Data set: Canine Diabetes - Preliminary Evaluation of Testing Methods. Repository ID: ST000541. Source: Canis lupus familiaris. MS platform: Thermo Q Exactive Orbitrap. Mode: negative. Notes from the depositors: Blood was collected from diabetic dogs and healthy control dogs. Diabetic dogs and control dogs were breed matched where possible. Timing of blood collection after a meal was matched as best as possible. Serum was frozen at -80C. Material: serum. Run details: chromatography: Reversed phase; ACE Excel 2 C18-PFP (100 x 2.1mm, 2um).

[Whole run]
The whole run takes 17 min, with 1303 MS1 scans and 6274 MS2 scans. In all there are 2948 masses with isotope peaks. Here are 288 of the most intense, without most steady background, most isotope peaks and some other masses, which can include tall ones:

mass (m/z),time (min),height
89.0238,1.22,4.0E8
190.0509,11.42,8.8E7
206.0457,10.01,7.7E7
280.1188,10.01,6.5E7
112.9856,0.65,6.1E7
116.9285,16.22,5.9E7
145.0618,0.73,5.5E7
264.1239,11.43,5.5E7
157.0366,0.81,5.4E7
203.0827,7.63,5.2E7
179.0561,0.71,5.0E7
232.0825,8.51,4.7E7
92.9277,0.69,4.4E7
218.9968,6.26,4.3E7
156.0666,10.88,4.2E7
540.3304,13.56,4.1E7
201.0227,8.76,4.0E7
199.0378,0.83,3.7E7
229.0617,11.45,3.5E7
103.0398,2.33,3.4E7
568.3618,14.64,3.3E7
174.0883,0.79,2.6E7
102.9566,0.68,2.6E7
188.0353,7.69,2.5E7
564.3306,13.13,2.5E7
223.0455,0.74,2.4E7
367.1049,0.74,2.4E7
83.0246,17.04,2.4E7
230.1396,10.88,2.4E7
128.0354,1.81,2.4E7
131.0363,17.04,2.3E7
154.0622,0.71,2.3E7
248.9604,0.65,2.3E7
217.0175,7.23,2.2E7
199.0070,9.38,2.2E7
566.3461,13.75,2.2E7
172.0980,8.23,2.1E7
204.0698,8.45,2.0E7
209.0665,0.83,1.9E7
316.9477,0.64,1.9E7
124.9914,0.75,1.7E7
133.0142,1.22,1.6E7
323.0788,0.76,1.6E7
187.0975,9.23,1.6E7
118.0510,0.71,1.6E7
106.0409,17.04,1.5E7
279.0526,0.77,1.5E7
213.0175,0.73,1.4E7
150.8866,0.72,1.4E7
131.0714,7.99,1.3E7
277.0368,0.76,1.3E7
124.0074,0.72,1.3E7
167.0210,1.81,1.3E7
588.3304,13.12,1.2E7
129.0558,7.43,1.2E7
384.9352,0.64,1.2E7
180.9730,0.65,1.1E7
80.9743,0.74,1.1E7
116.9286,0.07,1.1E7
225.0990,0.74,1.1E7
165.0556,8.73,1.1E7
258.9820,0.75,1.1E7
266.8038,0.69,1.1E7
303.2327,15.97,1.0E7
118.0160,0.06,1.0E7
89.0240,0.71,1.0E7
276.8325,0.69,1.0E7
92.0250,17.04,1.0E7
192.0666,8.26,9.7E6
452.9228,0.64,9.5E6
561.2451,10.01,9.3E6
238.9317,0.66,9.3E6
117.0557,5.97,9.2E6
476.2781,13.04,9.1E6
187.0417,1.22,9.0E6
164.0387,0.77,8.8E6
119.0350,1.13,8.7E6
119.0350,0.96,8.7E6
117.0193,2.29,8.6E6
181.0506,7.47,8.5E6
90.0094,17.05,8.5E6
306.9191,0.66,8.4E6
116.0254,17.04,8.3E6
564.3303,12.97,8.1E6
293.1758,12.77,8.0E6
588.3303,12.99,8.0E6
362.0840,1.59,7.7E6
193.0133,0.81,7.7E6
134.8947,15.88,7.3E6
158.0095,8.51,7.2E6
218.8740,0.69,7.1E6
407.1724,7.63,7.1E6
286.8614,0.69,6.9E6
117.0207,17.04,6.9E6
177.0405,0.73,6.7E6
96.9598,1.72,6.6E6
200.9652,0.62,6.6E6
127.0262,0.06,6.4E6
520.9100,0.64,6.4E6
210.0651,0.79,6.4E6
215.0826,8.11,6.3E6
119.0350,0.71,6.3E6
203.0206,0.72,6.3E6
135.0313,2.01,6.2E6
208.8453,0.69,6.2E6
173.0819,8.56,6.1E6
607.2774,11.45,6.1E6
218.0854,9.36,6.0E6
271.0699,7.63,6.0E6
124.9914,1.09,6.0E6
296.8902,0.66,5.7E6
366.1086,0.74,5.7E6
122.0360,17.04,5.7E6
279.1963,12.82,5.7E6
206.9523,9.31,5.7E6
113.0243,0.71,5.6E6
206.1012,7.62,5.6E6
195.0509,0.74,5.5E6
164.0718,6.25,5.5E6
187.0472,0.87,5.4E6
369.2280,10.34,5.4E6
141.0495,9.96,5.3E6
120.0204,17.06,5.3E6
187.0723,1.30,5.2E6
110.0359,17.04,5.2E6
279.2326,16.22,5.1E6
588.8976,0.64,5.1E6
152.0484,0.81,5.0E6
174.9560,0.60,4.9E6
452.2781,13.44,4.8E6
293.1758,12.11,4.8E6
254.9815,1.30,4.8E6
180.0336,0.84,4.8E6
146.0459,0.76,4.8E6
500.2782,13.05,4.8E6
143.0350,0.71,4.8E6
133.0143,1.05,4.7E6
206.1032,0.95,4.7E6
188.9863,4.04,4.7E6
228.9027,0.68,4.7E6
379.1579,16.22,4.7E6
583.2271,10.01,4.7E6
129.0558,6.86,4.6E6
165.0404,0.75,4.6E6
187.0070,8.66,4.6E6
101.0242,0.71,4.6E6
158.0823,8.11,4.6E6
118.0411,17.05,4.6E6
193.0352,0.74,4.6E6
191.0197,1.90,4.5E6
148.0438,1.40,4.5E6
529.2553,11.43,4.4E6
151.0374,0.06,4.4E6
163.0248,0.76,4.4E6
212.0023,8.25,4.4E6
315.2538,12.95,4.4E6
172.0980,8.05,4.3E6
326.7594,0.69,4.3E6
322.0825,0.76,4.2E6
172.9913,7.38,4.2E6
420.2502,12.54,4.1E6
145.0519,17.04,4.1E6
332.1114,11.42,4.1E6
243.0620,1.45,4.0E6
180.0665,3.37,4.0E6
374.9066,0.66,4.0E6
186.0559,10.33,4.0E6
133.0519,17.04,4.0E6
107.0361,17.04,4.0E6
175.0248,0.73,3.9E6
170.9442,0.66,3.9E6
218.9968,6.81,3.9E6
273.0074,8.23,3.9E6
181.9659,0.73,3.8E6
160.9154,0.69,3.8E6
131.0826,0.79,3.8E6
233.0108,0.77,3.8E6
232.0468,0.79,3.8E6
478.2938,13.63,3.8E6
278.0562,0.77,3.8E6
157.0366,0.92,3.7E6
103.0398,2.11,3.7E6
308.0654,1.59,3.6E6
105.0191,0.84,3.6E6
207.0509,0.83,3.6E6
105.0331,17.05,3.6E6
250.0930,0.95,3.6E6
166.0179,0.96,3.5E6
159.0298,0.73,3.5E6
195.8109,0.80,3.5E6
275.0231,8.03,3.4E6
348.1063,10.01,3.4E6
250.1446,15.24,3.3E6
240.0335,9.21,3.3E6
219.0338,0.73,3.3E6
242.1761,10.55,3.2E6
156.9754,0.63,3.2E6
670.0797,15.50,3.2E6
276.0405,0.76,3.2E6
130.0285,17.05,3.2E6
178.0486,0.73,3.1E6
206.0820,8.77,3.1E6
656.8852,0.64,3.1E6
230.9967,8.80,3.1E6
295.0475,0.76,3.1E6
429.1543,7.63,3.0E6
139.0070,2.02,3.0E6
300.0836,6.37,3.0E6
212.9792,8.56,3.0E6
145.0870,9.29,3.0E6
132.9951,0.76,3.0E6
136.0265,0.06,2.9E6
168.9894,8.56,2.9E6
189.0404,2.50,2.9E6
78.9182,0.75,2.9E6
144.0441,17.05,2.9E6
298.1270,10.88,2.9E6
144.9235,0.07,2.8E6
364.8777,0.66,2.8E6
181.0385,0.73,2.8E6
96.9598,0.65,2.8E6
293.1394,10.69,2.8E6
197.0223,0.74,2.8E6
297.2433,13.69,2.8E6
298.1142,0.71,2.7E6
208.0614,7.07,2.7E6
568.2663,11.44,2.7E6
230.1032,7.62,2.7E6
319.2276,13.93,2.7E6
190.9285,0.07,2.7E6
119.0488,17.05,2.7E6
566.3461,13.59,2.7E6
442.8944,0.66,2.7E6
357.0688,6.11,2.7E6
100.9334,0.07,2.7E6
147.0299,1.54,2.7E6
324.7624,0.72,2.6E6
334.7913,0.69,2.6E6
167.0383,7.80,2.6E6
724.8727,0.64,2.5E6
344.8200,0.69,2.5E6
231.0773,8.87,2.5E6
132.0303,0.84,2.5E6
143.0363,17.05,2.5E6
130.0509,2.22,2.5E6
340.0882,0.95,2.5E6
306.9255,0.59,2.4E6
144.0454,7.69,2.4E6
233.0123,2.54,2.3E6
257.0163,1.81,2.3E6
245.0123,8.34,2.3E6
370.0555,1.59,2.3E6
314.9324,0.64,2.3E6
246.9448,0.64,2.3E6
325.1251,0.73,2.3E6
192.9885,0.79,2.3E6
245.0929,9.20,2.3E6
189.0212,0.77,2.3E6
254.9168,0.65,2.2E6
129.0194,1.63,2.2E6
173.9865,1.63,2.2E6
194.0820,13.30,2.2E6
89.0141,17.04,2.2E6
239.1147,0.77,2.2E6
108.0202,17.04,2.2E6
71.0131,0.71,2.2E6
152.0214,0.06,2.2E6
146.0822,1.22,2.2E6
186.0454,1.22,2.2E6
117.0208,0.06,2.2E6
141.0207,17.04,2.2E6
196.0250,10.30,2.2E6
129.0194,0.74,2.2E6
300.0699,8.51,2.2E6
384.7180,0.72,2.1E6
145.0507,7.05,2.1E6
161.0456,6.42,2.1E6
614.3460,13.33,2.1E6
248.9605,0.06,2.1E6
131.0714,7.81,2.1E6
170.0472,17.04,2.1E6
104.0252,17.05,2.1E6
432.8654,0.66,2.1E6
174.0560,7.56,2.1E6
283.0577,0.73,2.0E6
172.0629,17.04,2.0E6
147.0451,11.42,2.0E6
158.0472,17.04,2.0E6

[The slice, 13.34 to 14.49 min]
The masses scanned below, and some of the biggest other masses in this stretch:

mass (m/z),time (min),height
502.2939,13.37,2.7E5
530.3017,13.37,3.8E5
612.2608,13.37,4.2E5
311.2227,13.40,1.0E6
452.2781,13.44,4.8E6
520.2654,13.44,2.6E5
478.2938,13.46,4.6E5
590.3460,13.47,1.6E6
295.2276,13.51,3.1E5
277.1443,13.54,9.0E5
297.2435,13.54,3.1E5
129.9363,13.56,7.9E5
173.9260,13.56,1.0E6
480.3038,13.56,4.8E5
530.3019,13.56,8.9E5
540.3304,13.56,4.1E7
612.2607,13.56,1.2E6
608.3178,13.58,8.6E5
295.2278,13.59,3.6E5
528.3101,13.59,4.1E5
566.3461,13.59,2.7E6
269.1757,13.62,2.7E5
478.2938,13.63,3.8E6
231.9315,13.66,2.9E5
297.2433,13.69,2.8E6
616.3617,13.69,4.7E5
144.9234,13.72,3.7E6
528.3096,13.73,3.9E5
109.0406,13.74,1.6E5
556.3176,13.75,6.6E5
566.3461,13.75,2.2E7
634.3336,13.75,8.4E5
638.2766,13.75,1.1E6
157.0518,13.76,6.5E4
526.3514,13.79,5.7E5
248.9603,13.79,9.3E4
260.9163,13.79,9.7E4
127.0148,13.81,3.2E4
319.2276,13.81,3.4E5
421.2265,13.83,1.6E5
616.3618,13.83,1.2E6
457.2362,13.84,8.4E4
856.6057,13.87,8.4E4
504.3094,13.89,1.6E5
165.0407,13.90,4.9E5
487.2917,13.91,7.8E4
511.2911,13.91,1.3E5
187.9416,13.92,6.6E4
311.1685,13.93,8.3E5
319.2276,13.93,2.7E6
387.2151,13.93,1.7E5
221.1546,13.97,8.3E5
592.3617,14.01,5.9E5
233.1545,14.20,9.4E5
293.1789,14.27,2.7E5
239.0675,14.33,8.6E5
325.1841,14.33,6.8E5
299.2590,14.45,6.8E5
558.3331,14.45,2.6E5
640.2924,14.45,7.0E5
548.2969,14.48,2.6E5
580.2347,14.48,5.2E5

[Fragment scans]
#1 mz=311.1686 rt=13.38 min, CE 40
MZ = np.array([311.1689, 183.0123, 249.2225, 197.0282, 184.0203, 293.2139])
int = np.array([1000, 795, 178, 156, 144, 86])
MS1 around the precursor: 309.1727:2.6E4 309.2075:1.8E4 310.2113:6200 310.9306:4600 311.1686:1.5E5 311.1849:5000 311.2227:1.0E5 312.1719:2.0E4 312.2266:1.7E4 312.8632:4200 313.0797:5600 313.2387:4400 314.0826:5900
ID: Likely formula C17H28O3S ([M-H]-, ion C17H27O3S-). Class: Benzene and substituted derivatives.
Ranked candidates for C17H28O3S [M-H]-:
- 4-undecan-3-ylbenzenesulfonic acid, CCCCCCCCC(CC)c1ccc(S(=O)(=O)O)cc1 13%
- 4-undecan-6-ylbenzenesulfonic acid, CCCCCC(CCCCC)c1ccc(S(=O)(=O)O)cc1 11%
- C11-LAS, CCCCCCC(CCCC)c1ccc(S(=O)(=O)O)cc1 7%
- 4-undecan-2-ylbenzenesulfonic acid, CCCCCCCCCC(C)c1ccc(S(=O)(=O)O)cc1 7%
- not listed 62%
Fragment ions:
- 311.1689: C17H27O3S- (precursor)
- 197.0282: C9H9O3S-
- 184.0203: C8H8O3S-•
- 183.0123: C8H7O3S-

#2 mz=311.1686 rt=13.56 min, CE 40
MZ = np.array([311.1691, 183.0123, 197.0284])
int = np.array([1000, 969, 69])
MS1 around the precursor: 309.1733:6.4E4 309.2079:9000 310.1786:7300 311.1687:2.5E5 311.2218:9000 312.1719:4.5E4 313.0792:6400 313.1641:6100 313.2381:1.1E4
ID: Likely formula C17H28O3S ([M-H]-, ion C17H27O3S-). Class: Benzene and substituted derivatives.
Ranked candidates for C17H28O3S [M-H]-:
- 4-undecan-3-ylbenzenesulfonic acid, CCCCCCCCC(CC)c1ccc(S(=O)(=O)O)cc1 13%
- 4-undecan-6-ylbenzenesulfonic acid, CCCCCC(CCCCC)c1ccc(S(=O)(=O)O)cc1 11%
- C11-LAS, CCCCCCC(CCCC)c1ccc(S(=O)(=O)O)cc1 7%
- 4-undecan-2-ylbenzenesulfonic acid, CCCCCCCCCC(C)c1ccc(S(=O)(=O)O)cc1 7%
- not listed 62%
Fragment ions:
- 311.1691: C17H27O3S- (precursor)
- 197.0284: C9H9O3S-
- 183.0123: C8H7O3S-

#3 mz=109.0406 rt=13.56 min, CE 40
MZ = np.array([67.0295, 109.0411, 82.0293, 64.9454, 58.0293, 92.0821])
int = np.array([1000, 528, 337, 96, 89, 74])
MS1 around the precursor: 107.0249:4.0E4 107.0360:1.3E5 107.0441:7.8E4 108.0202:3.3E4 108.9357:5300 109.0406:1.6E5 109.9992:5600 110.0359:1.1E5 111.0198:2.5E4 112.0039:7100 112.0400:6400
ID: Likely formula C5H6N2O ([M-H]-, ion C5H5N2O-).
Ranked candidates for C5H6N2O [M-H]-:
- N-[(Z)-2-cyanoethenyl]acetamide, CC(=O)NC=CC#N 43%
- N-(1-cyanoethenyl)acetamide, C=C(C#N)NC(C)=O 8%
- not listed 49%
Fragment ions:
- 109.0411: C5H5N2O- (precursor)
- 82.0293: C4H4NO- loss of HCN
- 67.0295: C3H3N2- loss of C2H2O

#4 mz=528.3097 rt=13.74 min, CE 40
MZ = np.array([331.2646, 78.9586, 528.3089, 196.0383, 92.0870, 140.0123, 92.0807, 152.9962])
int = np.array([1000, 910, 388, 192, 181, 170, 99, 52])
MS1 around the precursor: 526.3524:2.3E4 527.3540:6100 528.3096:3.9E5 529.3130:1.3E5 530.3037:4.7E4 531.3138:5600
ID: LPE 22:4, C27H48NO7P, [M-H]-; lysophosphatidylethanolamine by its class-specific fragments.
Fragment ions:
- 528.3089: C27H47NO7P- (precursor)
- 331.2646: C22H35O2-
- 196.0383: C5H11NO5P-
- 152.9962: C3H6O5P-
- 140.0123: C2H7NO4P-
- 78.9586: O3P-

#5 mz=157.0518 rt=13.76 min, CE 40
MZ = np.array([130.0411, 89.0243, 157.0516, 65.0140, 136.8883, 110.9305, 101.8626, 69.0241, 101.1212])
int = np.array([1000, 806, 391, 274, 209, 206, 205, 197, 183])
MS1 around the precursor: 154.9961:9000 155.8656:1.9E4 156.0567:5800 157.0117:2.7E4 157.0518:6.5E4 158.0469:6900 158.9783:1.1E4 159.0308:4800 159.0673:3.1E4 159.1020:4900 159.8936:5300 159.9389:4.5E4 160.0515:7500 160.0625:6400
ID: Losses from the precursor: HCN to 130.0411. No formula scored well. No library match.

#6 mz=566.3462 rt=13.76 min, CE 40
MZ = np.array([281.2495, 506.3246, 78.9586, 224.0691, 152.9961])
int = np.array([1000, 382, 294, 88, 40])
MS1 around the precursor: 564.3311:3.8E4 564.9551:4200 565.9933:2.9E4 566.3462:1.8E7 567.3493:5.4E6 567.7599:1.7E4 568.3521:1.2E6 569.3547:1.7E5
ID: Lipid: LPC 18:1 (C26H52NO7P, [M+HCOO]-).
Fragment ions:
- 506.3246: C25H49NO7P- loss of C2H4O2
- 281.2495: C18H33O2-
- 224.0691: C7H15NO5P-
- 152.9961: C3H6O5P-
- 78.9586: O3P-

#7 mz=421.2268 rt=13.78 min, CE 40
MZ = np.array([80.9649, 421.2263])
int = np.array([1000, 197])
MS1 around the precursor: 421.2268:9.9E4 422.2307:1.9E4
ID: Likely formula C20H38O7S ([M-H]-, ion C20H37O7S-). Class: Fatty Acyls.
Ranked candidates for C20H38O7S [M-H]-:
- Docusate, CCCCC(CC)COC(=O)CC(C(=O)OCC(CC)CCCC)S(=O)(=O)O 48%
- 1,4-dioctoxy-1,4-dioxobutane-2-sulfonic acid, CCCCCCCCOC(=O)CC(C(=O)OCCCCCCCC)S(=O)(=O)O 11%
- 1,4-di(octan-3-yloxy)-1,4-dioxobutane-2-sulfonic acid, CCCCCC(CC)OC(=O)CC(C(=O)OC(CC)CCCCC)S(=O)(=O)O 3%
- not listed 38%
Fragment ions:
- 421.2263: C20H37O7S- (precursor)
- 80.9649: HO3S-

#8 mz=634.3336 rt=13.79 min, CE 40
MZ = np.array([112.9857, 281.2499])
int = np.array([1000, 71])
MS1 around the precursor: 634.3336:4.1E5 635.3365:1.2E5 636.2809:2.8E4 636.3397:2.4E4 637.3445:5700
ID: Comes out with scan 6, and the two masses fit one molecule, C26H52NO7P, as [M+HCOO]- there and [M+HCOO+HCOONa]- here. The ion is then C28H54NNaO11P-.
Fragment ions:
- 112.9857: C2H2NaO4-

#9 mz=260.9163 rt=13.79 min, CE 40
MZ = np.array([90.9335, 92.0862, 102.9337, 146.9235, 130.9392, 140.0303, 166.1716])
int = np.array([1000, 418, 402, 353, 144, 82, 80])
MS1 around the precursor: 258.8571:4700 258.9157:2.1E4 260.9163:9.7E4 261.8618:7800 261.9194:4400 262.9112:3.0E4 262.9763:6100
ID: Likely inorganic or metal-containing ion.

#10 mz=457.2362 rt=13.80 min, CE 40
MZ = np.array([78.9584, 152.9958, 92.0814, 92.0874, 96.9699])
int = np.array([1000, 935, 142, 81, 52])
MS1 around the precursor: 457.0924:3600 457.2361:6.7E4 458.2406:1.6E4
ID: A weak lead: LPA 20:4, C23H39O7P, [M-H]-.
Fragment ions:
- 152.9958: C3H6O5P-
- 96.9699: H2O4P-
- 78.9584: O3P-

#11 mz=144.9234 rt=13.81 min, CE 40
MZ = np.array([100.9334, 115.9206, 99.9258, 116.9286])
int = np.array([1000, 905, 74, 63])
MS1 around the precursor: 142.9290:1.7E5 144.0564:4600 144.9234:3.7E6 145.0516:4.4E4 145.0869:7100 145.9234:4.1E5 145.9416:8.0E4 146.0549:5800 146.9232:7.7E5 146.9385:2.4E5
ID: Likely inorganic or metal-containing ion.

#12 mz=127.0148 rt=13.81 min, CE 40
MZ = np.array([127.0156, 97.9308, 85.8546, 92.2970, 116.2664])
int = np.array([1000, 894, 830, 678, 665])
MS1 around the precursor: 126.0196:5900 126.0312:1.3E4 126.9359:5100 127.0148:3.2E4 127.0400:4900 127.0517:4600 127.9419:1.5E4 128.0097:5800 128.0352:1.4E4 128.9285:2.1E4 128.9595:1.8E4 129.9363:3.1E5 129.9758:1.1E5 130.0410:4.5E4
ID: The ion is C4H3N2O3-. This scan alone may not settle the call. Much of the strong signal is not assigned to this ion.

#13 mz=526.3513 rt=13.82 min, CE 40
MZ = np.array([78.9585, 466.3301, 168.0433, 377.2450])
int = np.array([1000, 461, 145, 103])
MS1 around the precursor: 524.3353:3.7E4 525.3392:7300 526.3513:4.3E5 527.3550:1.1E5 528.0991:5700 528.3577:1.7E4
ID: A weak lead: LPC O-16:0, C24H52NO6P, [M+HCOO]-.
Fragment ions:
- 466.3301: C23H49NO6P- loss of C2H4O2
- 168.0433: C4H11NO4P-
- 78.9585: O3P-

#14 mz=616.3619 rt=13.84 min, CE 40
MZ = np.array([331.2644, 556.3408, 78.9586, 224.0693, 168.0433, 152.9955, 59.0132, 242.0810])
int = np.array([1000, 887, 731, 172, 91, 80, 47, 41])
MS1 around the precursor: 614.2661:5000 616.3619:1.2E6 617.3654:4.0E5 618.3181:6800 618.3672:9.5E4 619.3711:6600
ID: Fragments are those of a lysophosphatidylcholine. Mass fits LPC 22:4, C30H54NO7P, as [M+HCOO]-.
Fragment ions:
- 556.3408: C29H51NO7P- loss of C2H4O2
- 331.2644: C22H35O2-
- 242.0810: C7H17NO6P-
- 224.0693: C7H15NO5P-
- 168.0433: C4H11NO4P-
- 152.9955: C3H6O5P-
- 78.9586: O3P-
- 59.0132: C2H3O2-

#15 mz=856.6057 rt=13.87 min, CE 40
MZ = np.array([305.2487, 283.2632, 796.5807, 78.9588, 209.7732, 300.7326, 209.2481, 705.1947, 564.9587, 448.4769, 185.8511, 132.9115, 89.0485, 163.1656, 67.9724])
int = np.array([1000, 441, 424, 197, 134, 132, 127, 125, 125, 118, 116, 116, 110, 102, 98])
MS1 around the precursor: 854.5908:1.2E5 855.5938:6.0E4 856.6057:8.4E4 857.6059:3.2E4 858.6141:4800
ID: Likely formula C46H86NO8P ([M+HCOO]-, ion C47H87NO10P-).

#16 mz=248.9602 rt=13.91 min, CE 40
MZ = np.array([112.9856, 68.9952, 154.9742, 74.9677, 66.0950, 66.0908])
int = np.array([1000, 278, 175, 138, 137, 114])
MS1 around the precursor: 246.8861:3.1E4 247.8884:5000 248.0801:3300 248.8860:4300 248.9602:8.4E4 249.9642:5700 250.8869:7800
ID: Likely inorganic or metal-containing ion.

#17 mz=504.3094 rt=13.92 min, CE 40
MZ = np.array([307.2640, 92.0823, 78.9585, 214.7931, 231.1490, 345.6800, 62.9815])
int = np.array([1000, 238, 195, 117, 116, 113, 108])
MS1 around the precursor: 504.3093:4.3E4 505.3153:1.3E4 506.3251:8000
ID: A weak lead: LPE 20:2, C25H48NO7P, [M-H]-.
Fragment ions:
- 307.2640: C20H35O2-
- 78.9585: O3P-

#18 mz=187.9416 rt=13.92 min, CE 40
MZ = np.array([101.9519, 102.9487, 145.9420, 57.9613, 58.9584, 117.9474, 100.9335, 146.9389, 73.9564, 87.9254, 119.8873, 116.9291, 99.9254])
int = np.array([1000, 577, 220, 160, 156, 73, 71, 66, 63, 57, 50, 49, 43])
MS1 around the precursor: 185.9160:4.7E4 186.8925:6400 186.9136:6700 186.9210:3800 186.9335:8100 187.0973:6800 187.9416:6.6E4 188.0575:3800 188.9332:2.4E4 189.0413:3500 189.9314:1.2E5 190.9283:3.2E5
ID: Likely inorganic or metal-containing ion.

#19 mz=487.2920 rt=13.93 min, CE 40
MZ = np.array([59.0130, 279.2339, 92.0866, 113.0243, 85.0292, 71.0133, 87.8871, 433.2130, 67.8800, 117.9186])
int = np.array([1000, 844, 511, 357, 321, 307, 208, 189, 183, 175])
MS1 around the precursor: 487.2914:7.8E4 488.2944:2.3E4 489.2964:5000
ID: No formula scored well. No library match.

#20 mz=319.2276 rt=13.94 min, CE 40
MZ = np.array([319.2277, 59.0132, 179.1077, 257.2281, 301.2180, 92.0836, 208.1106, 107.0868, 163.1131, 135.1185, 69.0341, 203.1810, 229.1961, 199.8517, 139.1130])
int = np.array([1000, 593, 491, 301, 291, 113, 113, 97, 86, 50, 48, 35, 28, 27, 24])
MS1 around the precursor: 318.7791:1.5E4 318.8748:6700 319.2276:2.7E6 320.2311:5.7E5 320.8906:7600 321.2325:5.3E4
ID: Lipid FA 20:4;O (C20H32O3, [M-H]-), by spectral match. Belongs to fatty acid.
Fragment ions:
- 319.2277: C20H31O3- (precursor)
- 301.2180: C20H29O2- loss of H2O
- 257.2281: C19H29- loss of CH2O3
- 229.1961: C17H25- loss of C3H6O3
- 208.1106: C12H16O3-•
- 203.1810: C15H23-
- 179.1077: C11H15O2-
- 163.1131: C11H15O-
- 139.1130: C9H15O-
- 135.1185: C10H15-
- 107.0868: C8H11-
- 69.0341: C4H5O-
- 59.0132: C2H3O2-

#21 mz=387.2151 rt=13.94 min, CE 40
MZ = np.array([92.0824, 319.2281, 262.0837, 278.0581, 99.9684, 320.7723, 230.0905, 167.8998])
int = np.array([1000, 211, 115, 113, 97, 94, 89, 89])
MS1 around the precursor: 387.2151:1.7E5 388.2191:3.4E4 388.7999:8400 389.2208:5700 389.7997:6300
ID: Appears at about the same time as scan 20, and together they fit one molecule, C20H32O3, as [M-H]- there and [M-H+HCOONa]- here. The ion is then C21H32NaO5-.

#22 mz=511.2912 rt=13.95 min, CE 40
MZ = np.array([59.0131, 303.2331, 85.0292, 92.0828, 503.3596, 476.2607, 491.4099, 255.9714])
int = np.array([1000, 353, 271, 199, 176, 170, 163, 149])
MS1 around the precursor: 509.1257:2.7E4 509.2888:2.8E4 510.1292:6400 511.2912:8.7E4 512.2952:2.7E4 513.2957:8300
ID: Tentative composition C27H43O9-.
Fragment ions:
- 303.2331: C20H31O2-
- 85.0292: C4H5O2-
- 59.0131: C2H3O2-

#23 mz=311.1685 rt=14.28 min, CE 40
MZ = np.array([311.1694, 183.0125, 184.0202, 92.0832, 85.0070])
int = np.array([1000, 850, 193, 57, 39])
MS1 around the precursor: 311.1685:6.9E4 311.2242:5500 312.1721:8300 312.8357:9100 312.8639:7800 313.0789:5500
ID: Tentative composition C17H27O3S-.
Ranked candidates for C17H28O3S [M-H]-:
- 4-undecan-3-ylbenzenesulfonic acid, CCCCCCCCC(CC)c1ccc(S(=O)(=O)O)cc1 26%
- 4-undecylbenzenesulfonic acid, CCCCCCCCCCCc1ccc(S(=O)(=O)O)cc1 6%
- C11-LAS, CCCCCCC(CCCC)c1ccc(S(=O)(=O)O)cc1 4%
- not listed 64%
Fragment ions:
- 311.1694: C17H27O3S- (precursor)
- 184.0202: C8H8O3S-•
- 183.0125: C8H7O3S-

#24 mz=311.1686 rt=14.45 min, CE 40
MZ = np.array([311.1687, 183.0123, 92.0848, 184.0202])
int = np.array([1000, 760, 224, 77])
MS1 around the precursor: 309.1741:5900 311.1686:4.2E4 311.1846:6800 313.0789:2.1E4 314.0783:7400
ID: Likely formula C17H28O3S ([M-H]-, ion C17H27O3S-).
Ranked candidates for C17H28O3S [M-H]-:
- C11-LAS, CCCCCCC(CCCC)c1ccc(S(=O)(=O)O)cc1 28%
- 4-undecylbenzenesulfonic acid, CCCCCCCCCCCc1ccc(S(=O)(=O)O)cc1 9%
- 4-undecan-3-ylbenzenesulfonic acid, CCCCCCCCC(CC)c1ccc(S(=O)(=O)O)cc1 9%
- 4-undecan-2-ylbenzenesulfonic acid, CCCCCCCCCC(C)c1ccc(S(=O)(=O)O)cc1 4%
- not listed 50%
Fragment ions:
- 311.1687: C17H27O3S- (precursor)
- 184.0202: C8H8O3S-•
- 183.0123: C8H7O3S-

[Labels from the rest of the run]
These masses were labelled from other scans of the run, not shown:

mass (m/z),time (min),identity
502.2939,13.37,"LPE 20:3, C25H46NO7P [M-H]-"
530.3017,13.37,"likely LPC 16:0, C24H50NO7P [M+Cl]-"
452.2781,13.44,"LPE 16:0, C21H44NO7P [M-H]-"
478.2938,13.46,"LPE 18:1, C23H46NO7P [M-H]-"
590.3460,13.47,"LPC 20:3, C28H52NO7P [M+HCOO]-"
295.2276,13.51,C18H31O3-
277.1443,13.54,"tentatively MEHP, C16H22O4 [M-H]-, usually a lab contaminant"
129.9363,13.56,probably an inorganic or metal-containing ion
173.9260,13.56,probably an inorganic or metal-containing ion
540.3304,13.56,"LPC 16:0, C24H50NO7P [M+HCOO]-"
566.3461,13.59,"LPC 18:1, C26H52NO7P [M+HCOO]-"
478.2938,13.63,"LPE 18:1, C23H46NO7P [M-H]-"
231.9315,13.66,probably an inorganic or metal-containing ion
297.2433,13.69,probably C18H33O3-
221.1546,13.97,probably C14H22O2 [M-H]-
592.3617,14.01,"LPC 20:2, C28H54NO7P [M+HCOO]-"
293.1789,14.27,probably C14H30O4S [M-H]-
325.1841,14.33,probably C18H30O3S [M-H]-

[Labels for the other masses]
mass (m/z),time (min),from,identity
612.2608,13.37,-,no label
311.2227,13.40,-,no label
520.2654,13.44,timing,probably [M-H+HCOONa]- of the molecule that gives 452.2781 (LPE 16:0)
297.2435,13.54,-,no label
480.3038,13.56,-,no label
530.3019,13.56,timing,probably [M+Cl]- of the molecule that gives 540.3304 (LPC 16:0)
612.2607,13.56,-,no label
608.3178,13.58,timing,probably [M+HCOO+HCOONa]- of the molecule that gives 540.3304 (LPC 16:0)
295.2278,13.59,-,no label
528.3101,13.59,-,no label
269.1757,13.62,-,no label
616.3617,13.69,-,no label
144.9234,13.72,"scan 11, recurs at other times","probably an inorganic or metal-containing ion (perhaps background, or a peak's tail)"
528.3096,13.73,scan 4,"LPE 22:4, C27H48NO7P [M-H]-"
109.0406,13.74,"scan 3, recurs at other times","probably C5H6N2O [M-H]- (perhaps background, or a peak's tail)"
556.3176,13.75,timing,probably [M+Cl]- of the molecule that gives 566.3461 (LPC 18:1)
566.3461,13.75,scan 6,"LPC 18:1, C26H52NO7P [M+HCOO]-"
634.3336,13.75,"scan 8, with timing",probably [M+HCOO+HCOONa]- of the molecule that gives 566.3461 (LPC 18:1)
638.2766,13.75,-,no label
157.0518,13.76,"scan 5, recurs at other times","no label (perhaps background, or a peak's tail)"
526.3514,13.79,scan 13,"tentatively LPC O-16:0, C24H52NO6P [M+HCOO]-"
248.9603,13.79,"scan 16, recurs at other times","probably an inorganic or metal-containing ion (perhaps background, or a peak's tail)"
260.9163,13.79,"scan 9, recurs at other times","probably an inorganic or metal-containing ion (perhaps background, or a peak's tail)"
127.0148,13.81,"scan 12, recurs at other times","probably C4H3N2O3- (the spectrum may be mixed) (perhaps background, or a peak's tail)"
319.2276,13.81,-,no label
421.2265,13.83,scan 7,probably C20H38O7S [M-H]-
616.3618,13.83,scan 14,"LPC 22:4, C30H54NO7P [M+HCOO]-"
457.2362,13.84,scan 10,"tentatively LPA 20:4, C23H39O7P [M-H]-"
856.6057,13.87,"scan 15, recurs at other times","probably C46H86NO8P [M+HCOO]- (perhaps background, or a peak's tail)"
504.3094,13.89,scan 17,"tentatively LPE 20:2, C25H48NO7P [M-H]-"
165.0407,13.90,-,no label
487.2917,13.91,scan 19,no label
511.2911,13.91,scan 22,tentatively C27H43O9-
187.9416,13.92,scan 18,probably an inorganic or metal-containing ion
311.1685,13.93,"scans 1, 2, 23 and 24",probably C17H28O3S [M-H]-
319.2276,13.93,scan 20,"putatively FA 20:4;O, C20H32O3 [M-H]-"
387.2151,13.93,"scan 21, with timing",probably [M-H+HCOONa]- of the molecule that gives 319.2276 (putatively FA 20:4;O)
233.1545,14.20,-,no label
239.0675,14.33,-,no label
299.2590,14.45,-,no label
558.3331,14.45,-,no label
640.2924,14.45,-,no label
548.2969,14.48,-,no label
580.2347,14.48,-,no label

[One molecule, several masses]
- At 13.44 min, 2 masses probably come from one molecule, LPE 16:0 (C21H44NO7P): 452.2781 [M-H]- and 520.2654 [M-H+HCOONa]-.
- At 13.56 min, 3 masses probably come from one molecule, LPC 16:0 (C24H50NO7P): 540.3304 [M+HCOO]-, 530.3019 [M+Cl]- and 608.3178 [M+HCOO+HCOONa]-.
- At 13.75 min, 3 masses probably come from one molecule, LPC 18:1 (C26H52NO7P): 566.3461 [M+HCOO]-, 556.3176 [M+Cl]- and 634.3336 [M+HCOO+HCOONa]-.
- At 13.93 min, 2 masses probably come from one molecule, putatively FA 20:4;O (C20H32O3): 319.2276 [M-H]- and 387.2151 [M-H+HCOONa]-.